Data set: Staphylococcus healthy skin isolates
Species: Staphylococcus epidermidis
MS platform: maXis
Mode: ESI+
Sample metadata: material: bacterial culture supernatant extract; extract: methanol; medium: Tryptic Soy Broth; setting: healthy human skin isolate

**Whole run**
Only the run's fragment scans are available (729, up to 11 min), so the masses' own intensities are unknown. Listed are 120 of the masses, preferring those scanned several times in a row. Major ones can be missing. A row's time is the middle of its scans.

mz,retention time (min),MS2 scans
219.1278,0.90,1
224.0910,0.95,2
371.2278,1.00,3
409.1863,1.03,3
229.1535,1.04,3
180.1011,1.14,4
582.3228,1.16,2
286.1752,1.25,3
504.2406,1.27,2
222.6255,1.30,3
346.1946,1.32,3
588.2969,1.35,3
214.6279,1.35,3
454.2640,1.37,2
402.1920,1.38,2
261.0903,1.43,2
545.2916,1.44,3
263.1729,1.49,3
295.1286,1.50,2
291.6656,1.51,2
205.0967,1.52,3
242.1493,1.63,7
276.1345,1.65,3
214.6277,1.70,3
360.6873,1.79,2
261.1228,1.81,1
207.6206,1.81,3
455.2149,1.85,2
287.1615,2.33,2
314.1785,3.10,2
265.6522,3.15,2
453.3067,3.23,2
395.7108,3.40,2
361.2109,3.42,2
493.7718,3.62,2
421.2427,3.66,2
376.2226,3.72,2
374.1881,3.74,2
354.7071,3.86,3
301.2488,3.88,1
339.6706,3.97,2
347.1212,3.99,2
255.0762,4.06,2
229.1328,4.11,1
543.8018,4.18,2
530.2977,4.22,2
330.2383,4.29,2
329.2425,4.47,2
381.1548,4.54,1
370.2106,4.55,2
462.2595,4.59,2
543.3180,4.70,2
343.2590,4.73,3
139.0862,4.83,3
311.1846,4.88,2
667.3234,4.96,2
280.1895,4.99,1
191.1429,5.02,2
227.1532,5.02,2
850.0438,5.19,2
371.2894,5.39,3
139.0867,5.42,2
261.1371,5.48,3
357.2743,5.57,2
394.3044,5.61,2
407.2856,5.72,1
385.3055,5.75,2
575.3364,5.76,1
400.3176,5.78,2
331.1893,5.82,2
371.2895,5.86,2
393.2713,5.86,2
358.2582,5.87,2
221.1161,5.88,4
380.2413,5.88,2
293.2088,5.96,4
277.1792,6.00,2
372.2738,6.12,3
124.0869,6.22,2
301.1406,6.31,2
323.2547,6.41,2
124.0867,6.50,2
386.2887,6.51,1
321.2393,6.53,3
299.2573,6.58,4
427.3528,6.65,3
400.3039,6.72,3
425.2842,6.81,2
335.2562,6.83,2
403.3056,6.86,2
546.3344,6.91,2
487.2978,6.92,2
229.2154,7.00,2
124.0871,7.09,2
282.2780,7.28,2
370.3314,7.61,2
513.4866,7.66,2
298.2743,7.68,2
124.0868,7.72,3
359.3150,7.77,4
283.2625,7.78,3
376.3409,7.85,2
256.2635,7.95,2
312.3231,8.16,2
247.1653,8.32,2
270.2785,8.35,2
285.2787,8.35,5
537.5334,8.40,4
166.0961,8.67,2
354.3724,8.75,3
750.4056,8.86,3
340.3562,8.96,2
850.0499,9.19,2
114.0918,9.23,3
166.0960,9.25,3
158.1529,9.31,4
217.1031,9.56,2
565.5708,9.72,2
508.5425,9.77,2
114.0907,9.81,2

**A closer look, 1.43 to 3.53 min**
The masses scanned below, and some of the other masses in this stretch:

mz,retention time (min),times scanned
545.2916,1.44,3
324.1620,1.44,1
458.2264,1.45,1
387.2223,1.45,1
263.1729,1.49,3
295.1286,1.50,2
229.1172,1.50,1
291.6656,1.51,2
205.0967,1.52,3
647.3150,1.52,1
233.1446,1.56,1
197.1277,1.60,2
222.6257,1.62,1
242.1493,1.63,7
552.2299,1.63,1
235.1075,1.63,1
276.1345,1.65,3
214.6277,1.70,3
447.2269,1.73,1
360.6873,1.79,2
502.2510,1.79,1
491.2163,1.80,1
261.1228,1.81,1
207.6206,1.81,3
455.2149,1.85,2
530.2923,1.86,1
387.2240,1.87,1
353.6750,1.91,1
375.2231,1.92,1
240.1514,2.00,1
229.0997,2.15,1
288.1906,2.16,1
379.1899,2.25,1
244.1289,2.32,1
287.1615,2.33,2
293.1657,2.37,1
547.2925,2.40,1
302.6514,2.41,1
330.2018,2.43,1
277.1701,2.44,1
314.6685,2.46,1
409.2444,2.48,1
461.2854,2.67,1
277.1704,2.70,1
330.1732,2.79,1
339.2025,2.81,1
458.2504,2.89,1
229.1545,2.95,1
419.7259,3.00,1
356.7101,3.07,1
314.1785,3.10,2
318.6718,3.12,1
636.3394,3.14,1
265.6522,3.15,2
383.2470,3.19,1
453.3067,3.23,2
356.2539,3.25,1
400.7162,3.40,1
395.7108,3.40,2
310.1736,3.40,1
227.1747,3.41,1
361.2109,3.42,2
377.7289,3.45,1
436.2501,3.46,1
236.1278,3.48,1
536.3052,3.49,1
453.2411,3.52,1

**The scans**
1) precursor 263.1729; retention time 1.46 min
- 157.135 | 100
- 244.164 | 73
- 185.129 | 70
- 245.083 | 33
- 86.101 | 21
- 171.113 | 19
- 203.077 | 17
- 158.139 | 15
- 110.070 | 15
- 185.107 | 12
By mass alone: 157.135 C8H17N2O+. No formula scored well. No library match.

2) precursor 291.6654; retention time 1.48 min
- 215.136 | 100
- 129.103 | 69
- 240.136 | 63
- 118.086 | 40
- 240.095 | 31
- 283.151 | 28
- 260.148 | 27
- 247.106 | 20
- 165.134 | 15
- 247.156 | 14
No formula scored well. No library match.

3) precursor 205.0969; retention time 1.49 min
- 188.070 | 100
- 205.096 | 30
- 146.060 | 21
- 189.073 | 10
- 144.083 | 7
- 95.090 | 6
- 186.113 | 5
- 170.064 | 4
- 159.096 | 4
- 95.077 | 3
Likely Tryptophan, NC(Cc1c[nH]c2ccccc12)C(=O)O (C11H12N2O2, [M+H]+). This scan alone may not settle the call.
Possible structures for C11H12N2O2 [M+H]+ (probability): 72% Tryptophan, NC(Cc1c[nH]c2ccccc12)C(=O)O | 28% none of these
Assigned peaks: 146.060 C9H8NO+ (C2H5NO lost) | 188.070 C11H10NO2+ (NH3 lost) | 205.096 C11H13N2O2+ precursor

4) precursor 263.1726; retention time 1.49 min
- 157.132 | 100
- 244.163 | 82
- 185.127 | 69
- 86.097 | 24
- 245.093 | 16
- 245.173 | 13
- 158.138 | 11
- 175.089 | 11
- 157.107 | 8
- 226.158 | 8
Precursor loses C6H6 to 185.127. By mass alone: 86.097 C5H12N+. No formula scored well. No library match.

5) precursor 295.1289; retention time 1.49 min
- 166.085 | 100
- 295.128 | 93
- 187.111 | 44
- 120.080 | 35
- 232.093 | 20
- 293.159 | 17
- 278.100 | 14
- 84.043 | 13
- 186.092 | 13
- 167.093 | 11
Likely Glutamylphenylalanine, NC(CCC(=O)NC(Cc1ccccc1)C(=O)O)C(=O)O (C14H18N2O5, [M+H]+). Likely class: Carboxylic acids and derivatives.
Possible structures for C14H18N2O5 [M+H]+ (probability): 82% Glutamylphenylalanine, NC(CCC(=O)NC(Cc1ccccc1)C(=O)O)C(=O)O | 18% none of these
Assigned peaks: 84.043 C4H6NO+ | 120.080 C8H10N+ phenylalanine immonium | 166.085 C9H12NO2+ (*NC(Cc1ccccc1)C(=O)O) | 186.092 C12H12NO+ | 187.111 C13H15O+ | 278.100 C14H16NO5+ (NH3 lost) | 295.128 C14H19N2O5+ precursor

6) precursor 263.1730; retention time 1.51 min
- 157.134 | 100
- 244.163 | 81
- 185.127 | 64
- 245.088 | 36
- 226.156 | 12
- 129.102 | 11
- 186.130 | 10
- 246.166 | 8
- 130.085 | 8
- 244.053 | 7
Precursor loses C6H6 to 185.127. No formula scored well. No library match.

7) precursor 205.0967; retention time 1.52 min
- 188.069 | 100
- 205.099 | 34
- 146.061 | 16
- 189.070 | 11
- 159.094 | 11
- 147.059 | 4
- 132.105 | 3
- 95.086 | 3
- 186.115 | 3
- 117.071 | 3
Likely Tryptophan, NC(Cc1c[nH]c2ccccc12)C(=O)O (C11H12N2O2, [M+H]+).
Possible structures for C11H12N2O2 [M+H]+ (probability): 81% Tryptophan, NC(Cc1c[nH]c2ccccc12)C(=O)O | 19% none of these
Assigned peaks: 146.061 C9H8NO+ (C2H5NO lost) | 188.069 C11H10NO2+ (NH3 lost) | 205.099 C11H13N2O2+ precursor

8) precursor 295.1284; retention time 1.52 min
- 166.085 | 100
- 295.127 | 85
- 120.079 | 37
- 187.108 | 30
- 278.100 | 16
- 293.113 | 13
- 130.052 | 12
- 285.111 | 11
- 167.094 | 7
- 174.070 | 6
[M+H]+ of C14H18N2O5; best candidate, uncertain: Glutamylphenylalanine, NC(CCC(=O)NC(Cc1ccccc1)C(=O)O)C(=O)O.
Possible structures for C14H18N2O5 [M+H]+ (probability): 56% Glutamylphenylalanine, NC(CCC(=O)NC(Cc1ccccc1)C(=O)O)C(=O)O | 44% none of these
Assigned peaks: 120.079 C8H10N+ | 166.085 C9H12NO2+ | 187.108 C8H15N2O3+ | 278.100 C14H16NO5+ (NH3 lost) | 295.127 C14H19N2O5+ precursor

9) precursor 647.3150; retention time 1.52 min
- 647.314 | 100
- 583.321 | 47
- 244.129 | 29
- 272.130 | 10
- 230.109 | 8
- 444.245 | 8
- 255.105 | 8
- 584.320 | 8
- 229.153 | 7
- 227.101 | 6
Best ion formula, uncertain: C26H47N8O9S+. This scan alone may not settle the call.

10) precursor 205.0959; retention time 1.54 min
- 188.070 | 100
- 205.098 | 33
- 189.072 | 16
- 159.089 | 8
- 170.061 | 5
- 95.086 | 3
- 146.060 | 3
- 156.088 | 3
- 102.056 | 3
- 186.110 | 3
Likely Tryptophan, NC(Cc1c[nH]c2ccccc12)C(=O)O (C11H12N2O2, [M+H]+). Likely class: Indoles and derivatives.
Possible structures for C11H12N2O2 [M+H]+ (probability): 75% Tryptophan, NC(Cc1c[nH]c2ccccc12)C(=O)O | 25% none of these
Assigned peaks: 170.061 C11H8NO+ (H2O + NH3 lost) | 188.070 C11H10NO2+ (NH3 lost) | 205.098 C11H13N2O2+ precursor

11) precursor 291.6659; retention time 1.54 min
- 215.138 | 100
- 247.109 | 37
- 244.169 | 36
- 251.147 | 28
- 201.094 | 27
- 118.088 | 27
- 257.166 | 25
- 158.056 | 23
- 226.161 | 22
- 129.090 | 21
No formula scored well. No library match.

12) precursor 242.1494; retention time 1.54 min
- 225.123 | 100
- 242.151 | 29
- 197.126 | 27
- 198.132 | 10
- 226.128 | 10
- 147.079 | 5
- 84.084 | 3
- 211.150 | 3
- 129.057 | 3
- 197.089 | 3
Tentatively CC(C)CC1NC(=O)C(CCC(N)=O)NC1=O or a related isomer (C11H19N3O3, [M+H]+).
Assigned peaks: 197.126 C10H17N2O2+ (CH3NO lost) | 225.123 C11H17N2O3+ (NH3 lost) | 242.151 C11H20N3O3+ precursor

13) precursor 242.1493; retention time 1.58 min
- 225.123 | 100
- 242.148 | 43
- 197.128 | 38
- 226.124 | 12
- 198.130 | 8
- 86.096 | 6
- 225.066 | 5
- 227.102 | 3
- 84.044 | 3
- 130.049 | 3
Tentatively CC(C)CC1NC(=O)C(CCC(N)=O)NC1=O or a related isomer (C11H19N3O3, [M+H]+). Likely class: Carboxylic acids and derivatives.
Assigned peaks: 86.096 C5H12N+ | 197.128 C10H17N2O2+ (CH3NO lost) | 225.123 C11H17N2O3+ (NH3 lost) | 242.148 C11H20N3O3+ precursor

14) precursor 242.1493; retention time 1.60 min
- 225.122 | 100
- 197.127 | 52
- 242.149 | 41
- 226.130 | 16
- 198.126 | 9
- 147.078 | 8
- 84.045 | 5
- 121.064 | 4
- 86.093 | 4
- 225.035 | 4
Tentatively CC(C)CC1NC(=O)C(CCC(N)=O)NC1=O or a related isomer (C11H19N3O3, [M+H]+). Likely class: Carboxylic acids and derivatives.
Assigned peaks: 84.045 C4H6NO+ | 197.127 C10H17N2O2+ (CH3NO lost) | 225.122 C11H17N2O3+ (NH3 lost) | 242.149 C11H20N3O3+ precursor

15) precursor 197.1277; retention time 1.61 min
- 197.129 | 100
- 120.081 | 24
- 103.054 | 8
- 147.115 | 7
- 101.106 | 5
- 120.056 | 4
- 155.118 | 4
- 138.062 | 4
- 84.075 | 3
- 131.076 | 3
Ion formula C10H17N2O2+; adduct and structure open. This scan alone may not settle the call.
Possible structures for C10H16N2O2 [M+H]+ (probability): 13% N-(2-oxoazepan-3-yl)but-2-enamide, CC=CC(=O)NC1CCCCNC1=O | 87% none of these
Assigned peaks: 101.106 C5H13N2+ (C5H4O2 lost) | 103.054 C8H7+ | 120.081 C8H10N+ (C2H7NO2 lost) | 155.118 C8H15N2O+ (C2H2O lost) | 197.129 C10H17N2O2+ precursor

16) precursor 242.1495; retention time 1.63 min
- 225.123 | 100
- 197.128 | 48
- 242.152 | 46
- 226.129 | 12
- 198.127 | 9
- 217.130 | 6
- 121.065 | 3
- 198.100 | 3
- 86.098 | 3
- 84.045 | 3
Tentatively CC(C)CC1NC(=O)C(CCC(N)=O)NC1=O or a related isomer (C11H19N3O3, [M+H]+). Likely class: Carboxylic acids and derivatives.
Assigned peaks: 197.128 C10H17N2O2+ (CH3NO lost) | 225.123 C11H17N2O3+ (NH3 lost) | 242.152 C11H20N3O3+ precursor

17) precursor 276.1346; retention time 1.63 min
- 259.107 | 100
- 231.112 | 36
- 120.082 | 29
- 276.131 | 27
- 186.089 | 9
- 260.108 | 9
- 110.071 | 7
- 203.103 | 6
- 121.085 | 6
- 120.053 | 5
Tentatively Cyclo(S-Phe-S-Gln), NC(=O)CCC1NC(=O)C(Cc2ccccc2)NC1=O or a related isomer (C14H17N3O3, [M+H]+).
Assigned peaks: 110.071 C5H8N3+ | 120.082 C8H10N+ | 231.112 C13H15N2O2+ (CH3NO lost) | 259.107 C14H15N2O3+ (NH3 lost) | 276.131 C14H18N3O3+ precursor

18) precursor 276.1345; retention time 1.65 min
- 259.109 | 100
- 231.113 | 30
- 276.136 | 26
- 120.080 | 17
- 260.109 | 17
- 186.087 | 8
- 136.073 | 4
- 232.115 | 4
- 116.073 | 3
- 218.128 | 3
Tentatively Cyclo(S-Phe-S-Gln), NC(=O)CCC1NC(=O)C(Cc2ccccc2)NC1=O or a related isomer (C14H17N3O3, [M+H]+).
Assigned peaks: 120.080 C8H10N+ | 186.087 C7H12N3O3+ (C7H6 lost) | 231.113 C13H15N2O2+ (CH3NO lost) | 259.109 C14H15N2O3+ (NH3 lost) | 276.136 C14H18N3O3+ precursor

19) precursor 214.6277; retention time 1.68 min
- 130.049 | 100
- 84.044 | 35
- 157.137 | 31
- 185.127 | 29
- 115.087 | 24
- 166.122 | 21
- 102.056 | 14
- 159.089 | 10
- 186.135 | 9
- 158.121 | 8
No formula scored well. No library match.

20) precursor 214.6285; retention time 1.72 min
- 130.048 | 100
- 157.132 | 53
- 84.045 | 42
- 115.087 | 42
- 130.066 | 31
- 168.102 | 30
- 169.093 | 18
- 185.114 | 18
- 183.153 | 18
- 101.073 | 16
No formula scored well. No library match.

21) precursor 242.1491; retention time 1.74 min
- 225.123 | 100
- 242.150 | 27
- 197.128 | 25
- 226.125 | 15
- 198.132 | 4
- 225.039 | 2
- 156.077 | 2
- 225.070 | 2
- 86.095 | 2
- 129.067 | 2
[M+H]+ of C11H19N3O3; probably CC(C)CC1NC(=O)C(CCC(N)=O)NC1=O or a near isomer.
Assigned peaks: 197.128 C10H17N2O2+ (CH3NO lost) | 225.123 C11H17N2O3+ (NH3 lost) | 242.150 C11H20N3O3+ precursor

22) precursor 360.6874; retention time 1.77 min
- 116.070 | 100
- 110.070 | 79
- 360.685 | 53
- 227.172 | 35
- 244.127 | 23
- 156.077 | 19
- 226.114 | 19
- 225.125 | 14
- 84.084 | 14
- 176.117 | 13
By mass alone: 116.070 C5H10NO2+. No formula scored well. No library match.

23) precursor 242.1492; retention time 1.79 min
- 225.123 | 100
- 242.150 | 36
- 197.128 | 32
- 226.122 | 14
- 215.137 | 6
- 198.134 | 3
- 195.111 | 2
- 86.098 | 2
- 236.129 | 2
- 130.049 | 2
[M+H]+ of C11H19N3O3; probably CC(C)CC1NC(=O)C(CCC(N)=O)NC1=O or a near isomer. Likely class: Carboxylic acids and derivatives.
Assigned peaks: 197.128 C10H17N2O2+ (CH3NO lost) | 215.137 C10H19N2O3+ (HCN lost) | 225.123 C11H17N2O3+ (NH3 lost) | 242.150 C11H20N3O3+ precursor

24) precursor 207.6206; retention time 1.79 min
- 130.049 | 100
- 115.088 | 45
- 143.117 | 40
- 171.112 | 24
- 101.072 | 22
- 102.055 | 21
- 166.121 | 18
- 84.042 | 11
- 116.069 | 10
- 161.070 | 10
No formula scored well. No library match.

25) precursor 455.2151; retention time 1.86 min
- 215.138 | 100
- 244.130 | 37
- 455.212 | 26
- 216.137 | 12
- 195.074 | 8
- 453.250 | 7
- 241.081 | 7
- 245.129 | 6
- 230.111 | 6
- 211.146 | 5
C20H31N4O8+; most likely C20H30N4O8 as [M+H]+. No structure assigned.
Possible structures (probability): 16% CC(C)C(NC(=O)C1CCCN1C(=O)C(CCC(=O)O)NC(=O)C1CCC(=O)N1)C(=O)O as [M+H]+ (in silico) | 3% CC(C)C(NC(=O)C1CCCN1C(=O)C(CCC(=O)O)NC(=O)C(N)CCC(=O)O)C(=O)O as [M+H-H2O]+ (in silico) | 81% none of these
Assigned peaks: 215.138 C10H19N2O3+ | 216.137 C14H18NO+ | 230.111 C9H16N3O4+ | 241.081 C10H13N2O5+ | 455.212 C20H31N4O8+ precursor

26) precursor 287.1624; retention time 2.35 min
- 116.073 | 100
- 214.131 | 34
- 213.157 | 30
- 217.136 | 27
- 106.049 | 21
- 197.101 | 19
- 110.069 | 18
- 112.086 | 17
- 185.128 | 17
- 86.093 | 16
By mass alone: 106.049 C3H8NO3+. No formula scored well. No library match.

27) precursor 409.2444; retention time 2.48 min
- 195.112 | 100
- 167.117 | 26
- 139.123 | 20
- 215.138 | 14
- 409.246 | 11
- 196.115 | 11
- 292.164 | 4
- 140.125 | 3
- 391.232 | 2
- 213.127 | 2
C20H33N4O5+; most likely C20H32N4O5 as [M+H]+. No structure assigned.
Possible structures for C20H32N4O5 [M+H]+ (probability): 7% CC(C)C(NC(=O)C1CCCN1C(=O)C1CCCN1C(=O)C1CCCN1)C(=O)O (in silico) | 5% CC(C)C(NC(=O)C1CCCN1C(=O)C1CCCN1)C(=O)N1CCCC1C(=O)O (in silico) | 88% none of these
Assigned peaks: 139.123 C8H15N2+ | 167.117 C9H15N2O+ | 195.112 C10H15N2O2+ | 215.138 C10H19N2O3+ | 292.164 C15H22N3O3+ | 409.246 C20H33N4O5+ precursor

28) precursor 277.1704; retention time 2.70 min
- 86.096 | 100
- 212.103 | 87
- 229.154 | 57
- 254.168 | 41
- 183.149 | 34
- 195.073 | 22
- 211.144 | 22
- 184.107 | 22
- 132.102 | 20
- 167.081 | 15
By mass alone: 86.096 C5H12N+. No formula scored well. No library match.

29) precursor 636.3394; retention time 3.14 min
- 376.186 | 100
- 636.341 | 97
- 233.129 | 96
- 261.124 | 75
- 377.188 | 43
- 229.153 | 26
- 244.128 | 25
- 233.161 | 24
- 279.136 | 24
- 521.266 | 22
C34H46N5O7+; most likely C34H45N5O7 as [M+H]+. No structure assigned.
Possible structures for C34H45N5O7 [M+H]+ (probability): 12% CCC(C)C(NC(=O)C(N)Cc1ccccc1)C(=O)N1CCCC1C(=O)NC(Cc1ccc(O)cc1)C(=O)N1CCCC1C(=O)O (in silico) | 3% CC(C)CC(NC(=O)C(N)Cc1ccccc1)C(=O)N1CCCC1C(=O)NC(Cc1ccc(O)cc1)C(=O)N1CCCC1C(=O)O (in silico) | 85% none of these
Assigned peaks: 229.153 C11H21N2O3+ | 233.129 C13H17N2O2+ | 233.161 C9H21N4O3+ | 244.128 C10H18N3O4+ | 521.266 C30H37N2O6+ | 636.341 C34H46N5O7+ precursor

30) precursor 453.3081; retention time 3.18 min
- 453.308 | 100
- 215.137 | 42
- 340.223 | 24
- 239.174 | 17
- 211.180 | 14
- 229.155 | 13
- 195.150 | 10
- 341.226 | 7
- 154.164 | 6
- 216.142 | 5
Best ion formula, uncertain: C23H41N4O5+. This scan alone may not settle the call.
Assigned peaks: 195.150 C11H19N2O+ | 211.180 C12H23N2O+ | 215.137 C10H19N2O3+ | 229.155 C11H21N2O3+ | 239.174 C13H23N2O2+ | 453.308 C23H41N4O5+ precursor

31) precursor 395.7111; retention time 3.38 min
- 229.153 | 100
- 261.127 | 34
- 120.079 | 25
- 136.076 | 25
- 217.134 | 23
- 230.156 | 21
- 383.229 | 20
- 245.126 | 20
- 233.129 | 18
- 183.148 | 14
No formula scored well. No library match.

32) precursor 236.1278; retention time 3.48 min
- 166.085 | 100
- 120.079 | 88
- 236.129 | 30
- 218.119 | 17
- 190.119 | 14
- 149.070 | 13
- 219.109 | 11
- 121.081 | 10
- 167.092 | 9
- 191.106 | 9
Best ion formula, uncertain: C13H18NO3+. Likely class: Carboxylic acids and derivatives.
Possible structures for C13H17NO3 [M+H]+ (probability): 29% 2-(2-methylpropanoylamino)-3-phenylpropanoic acid, CC(C)C(=O)NC(Cc1ccccc1)C(=O)O | 16% Phe-C4:0, CCCC(=O)NC(Cc1ccccc1)C(=O)O | 55% none of these
Assigned peaks: 120.079 C8H10N+ | 166.085 C9H12NO2+ (C4H6O lost) | 191.106 C12H15O2+ (CH3NO lost) | 218.119 C13H16NO2+ (H2O lost) | 236.129 C13H18NO3+ precursor

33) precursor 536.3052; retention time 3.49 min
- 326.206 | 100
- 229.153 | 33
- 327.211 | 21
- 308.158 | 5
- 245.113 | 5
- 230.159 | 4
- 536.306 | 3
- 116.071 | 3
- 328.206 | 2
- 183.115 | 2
C26H42N5O7+; most likely C26H41N5O7 as [M+H]+. No structure assigned.
Possible structures for C26H41N5O7 [M+H]+ (probability): 10% CCC(C)C(NC(=O)C1CCCN1C(=O)C1CCCN1C(=O)C(NC(=O)C1CCC(=O)N1)C(C)C)C(=O)O (in silico) | 6% CC(C)CC(NC(=O)C1CCCN1C(=O)C1CCCN1C(=O)C(NC(=O)C1CCC(=O)N1)C(C)C)C(=O)O (in silico) | 84% none of these
Assigned peaks: 229.153 C11H21N2O3+ | 230.159 C9H20N5O2+ | 245.113 C10H17N2O5+ | 536.306 C26H42N5O7+ precursor

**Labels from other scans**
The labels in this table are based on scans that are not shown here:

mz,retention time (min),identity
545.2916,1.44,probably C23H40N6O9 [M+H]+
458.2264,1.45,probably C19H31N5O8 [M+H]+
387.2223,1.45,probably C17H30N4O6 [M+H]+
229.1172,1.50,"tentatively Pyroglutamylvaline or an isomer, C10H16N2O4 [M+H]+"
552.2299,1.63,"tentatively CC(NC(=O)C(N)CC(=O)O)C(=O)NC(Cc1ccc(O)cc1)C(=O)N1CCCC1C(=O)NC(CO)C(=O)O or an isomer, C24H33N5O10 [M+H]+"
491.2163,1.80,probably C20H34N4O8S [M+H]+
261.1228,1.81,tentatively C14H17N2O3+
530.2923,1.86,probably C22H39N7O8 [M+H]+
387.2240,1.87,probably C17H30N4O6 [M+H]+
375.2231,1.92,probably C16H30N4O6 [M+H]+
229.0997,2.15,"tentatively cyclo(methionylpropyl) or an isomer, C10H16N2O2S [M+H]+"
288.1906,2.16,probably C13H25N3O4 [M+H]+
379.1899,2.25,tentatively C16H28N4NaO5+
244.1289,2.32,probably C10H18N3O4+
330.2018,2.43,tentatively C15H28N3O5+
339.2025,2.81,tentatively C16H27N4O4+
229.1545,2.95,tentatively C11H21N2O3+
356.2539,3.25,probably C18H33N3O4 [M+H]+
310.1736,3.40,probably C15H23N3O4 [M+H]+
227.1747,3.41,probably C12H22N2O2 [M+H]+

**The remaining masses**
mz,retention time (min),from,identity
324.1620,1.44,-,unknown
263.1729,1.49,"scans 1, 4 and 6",unknown
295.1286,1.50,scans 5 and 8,"likely Glutamylphenylalanine, C14H18N2O5 [M+H]+"
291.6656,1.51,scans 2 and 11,unknown
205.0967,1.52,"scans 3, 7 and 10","likely Tryptophan, C11H12N2O2 [M+H]+"
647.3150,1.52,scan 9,tentatively C26H47N8O9S+
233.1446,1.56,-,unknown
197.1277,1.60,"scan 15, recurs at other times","probably C10H17N2O2+ (perhaps background, or a peak's tail)"
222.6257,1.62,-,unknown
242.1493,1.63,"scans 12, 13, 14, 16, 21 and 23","likely CC(C)CC1NC(=O)C(CCC(N)=O)NC1=O or an isomer, C11H19N3O3 [M+H]+"
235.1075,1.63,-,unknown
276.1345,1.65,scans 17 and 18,"tentatively Cyclo(S-Phe-S-Gln) or an isomer, C14H17N3O3 [M+H]+"
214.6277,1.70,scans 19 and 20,unknown
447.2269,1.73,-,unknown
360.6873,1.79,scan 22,unknown
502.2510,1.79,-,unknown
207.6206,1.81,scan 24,unknown
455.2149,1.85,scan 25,probably C20H30N4O8 [M+H]+
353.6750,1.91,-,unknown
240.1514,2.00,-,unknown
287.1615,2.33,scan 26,unknown
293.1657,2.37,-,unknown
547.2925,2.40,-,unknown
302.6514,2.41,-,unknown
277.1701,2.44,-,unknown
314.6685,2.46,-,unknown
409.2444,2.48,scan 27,probably C20H32N4O5 [M+H]+
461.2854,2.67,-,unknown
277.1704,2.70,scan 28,unknown
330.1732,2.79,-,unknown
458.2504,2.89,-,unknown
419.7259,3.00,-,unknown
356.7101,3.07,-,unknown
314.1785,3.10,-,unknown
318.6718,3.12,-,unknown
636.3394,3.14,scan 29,probably C34H45N5O7 [M+H]+
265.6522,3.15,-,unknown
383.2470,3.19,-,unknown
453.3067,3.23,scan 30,tentatively C23H41N4O5+
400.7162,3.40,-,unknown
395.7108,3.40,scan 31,unknown
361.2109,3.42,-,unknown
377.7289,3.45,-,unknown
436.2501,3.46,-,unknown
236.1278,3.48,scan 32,tentatively C13H18NO3+
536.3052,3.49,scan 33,probably C26H41N5O7 [M+H]+
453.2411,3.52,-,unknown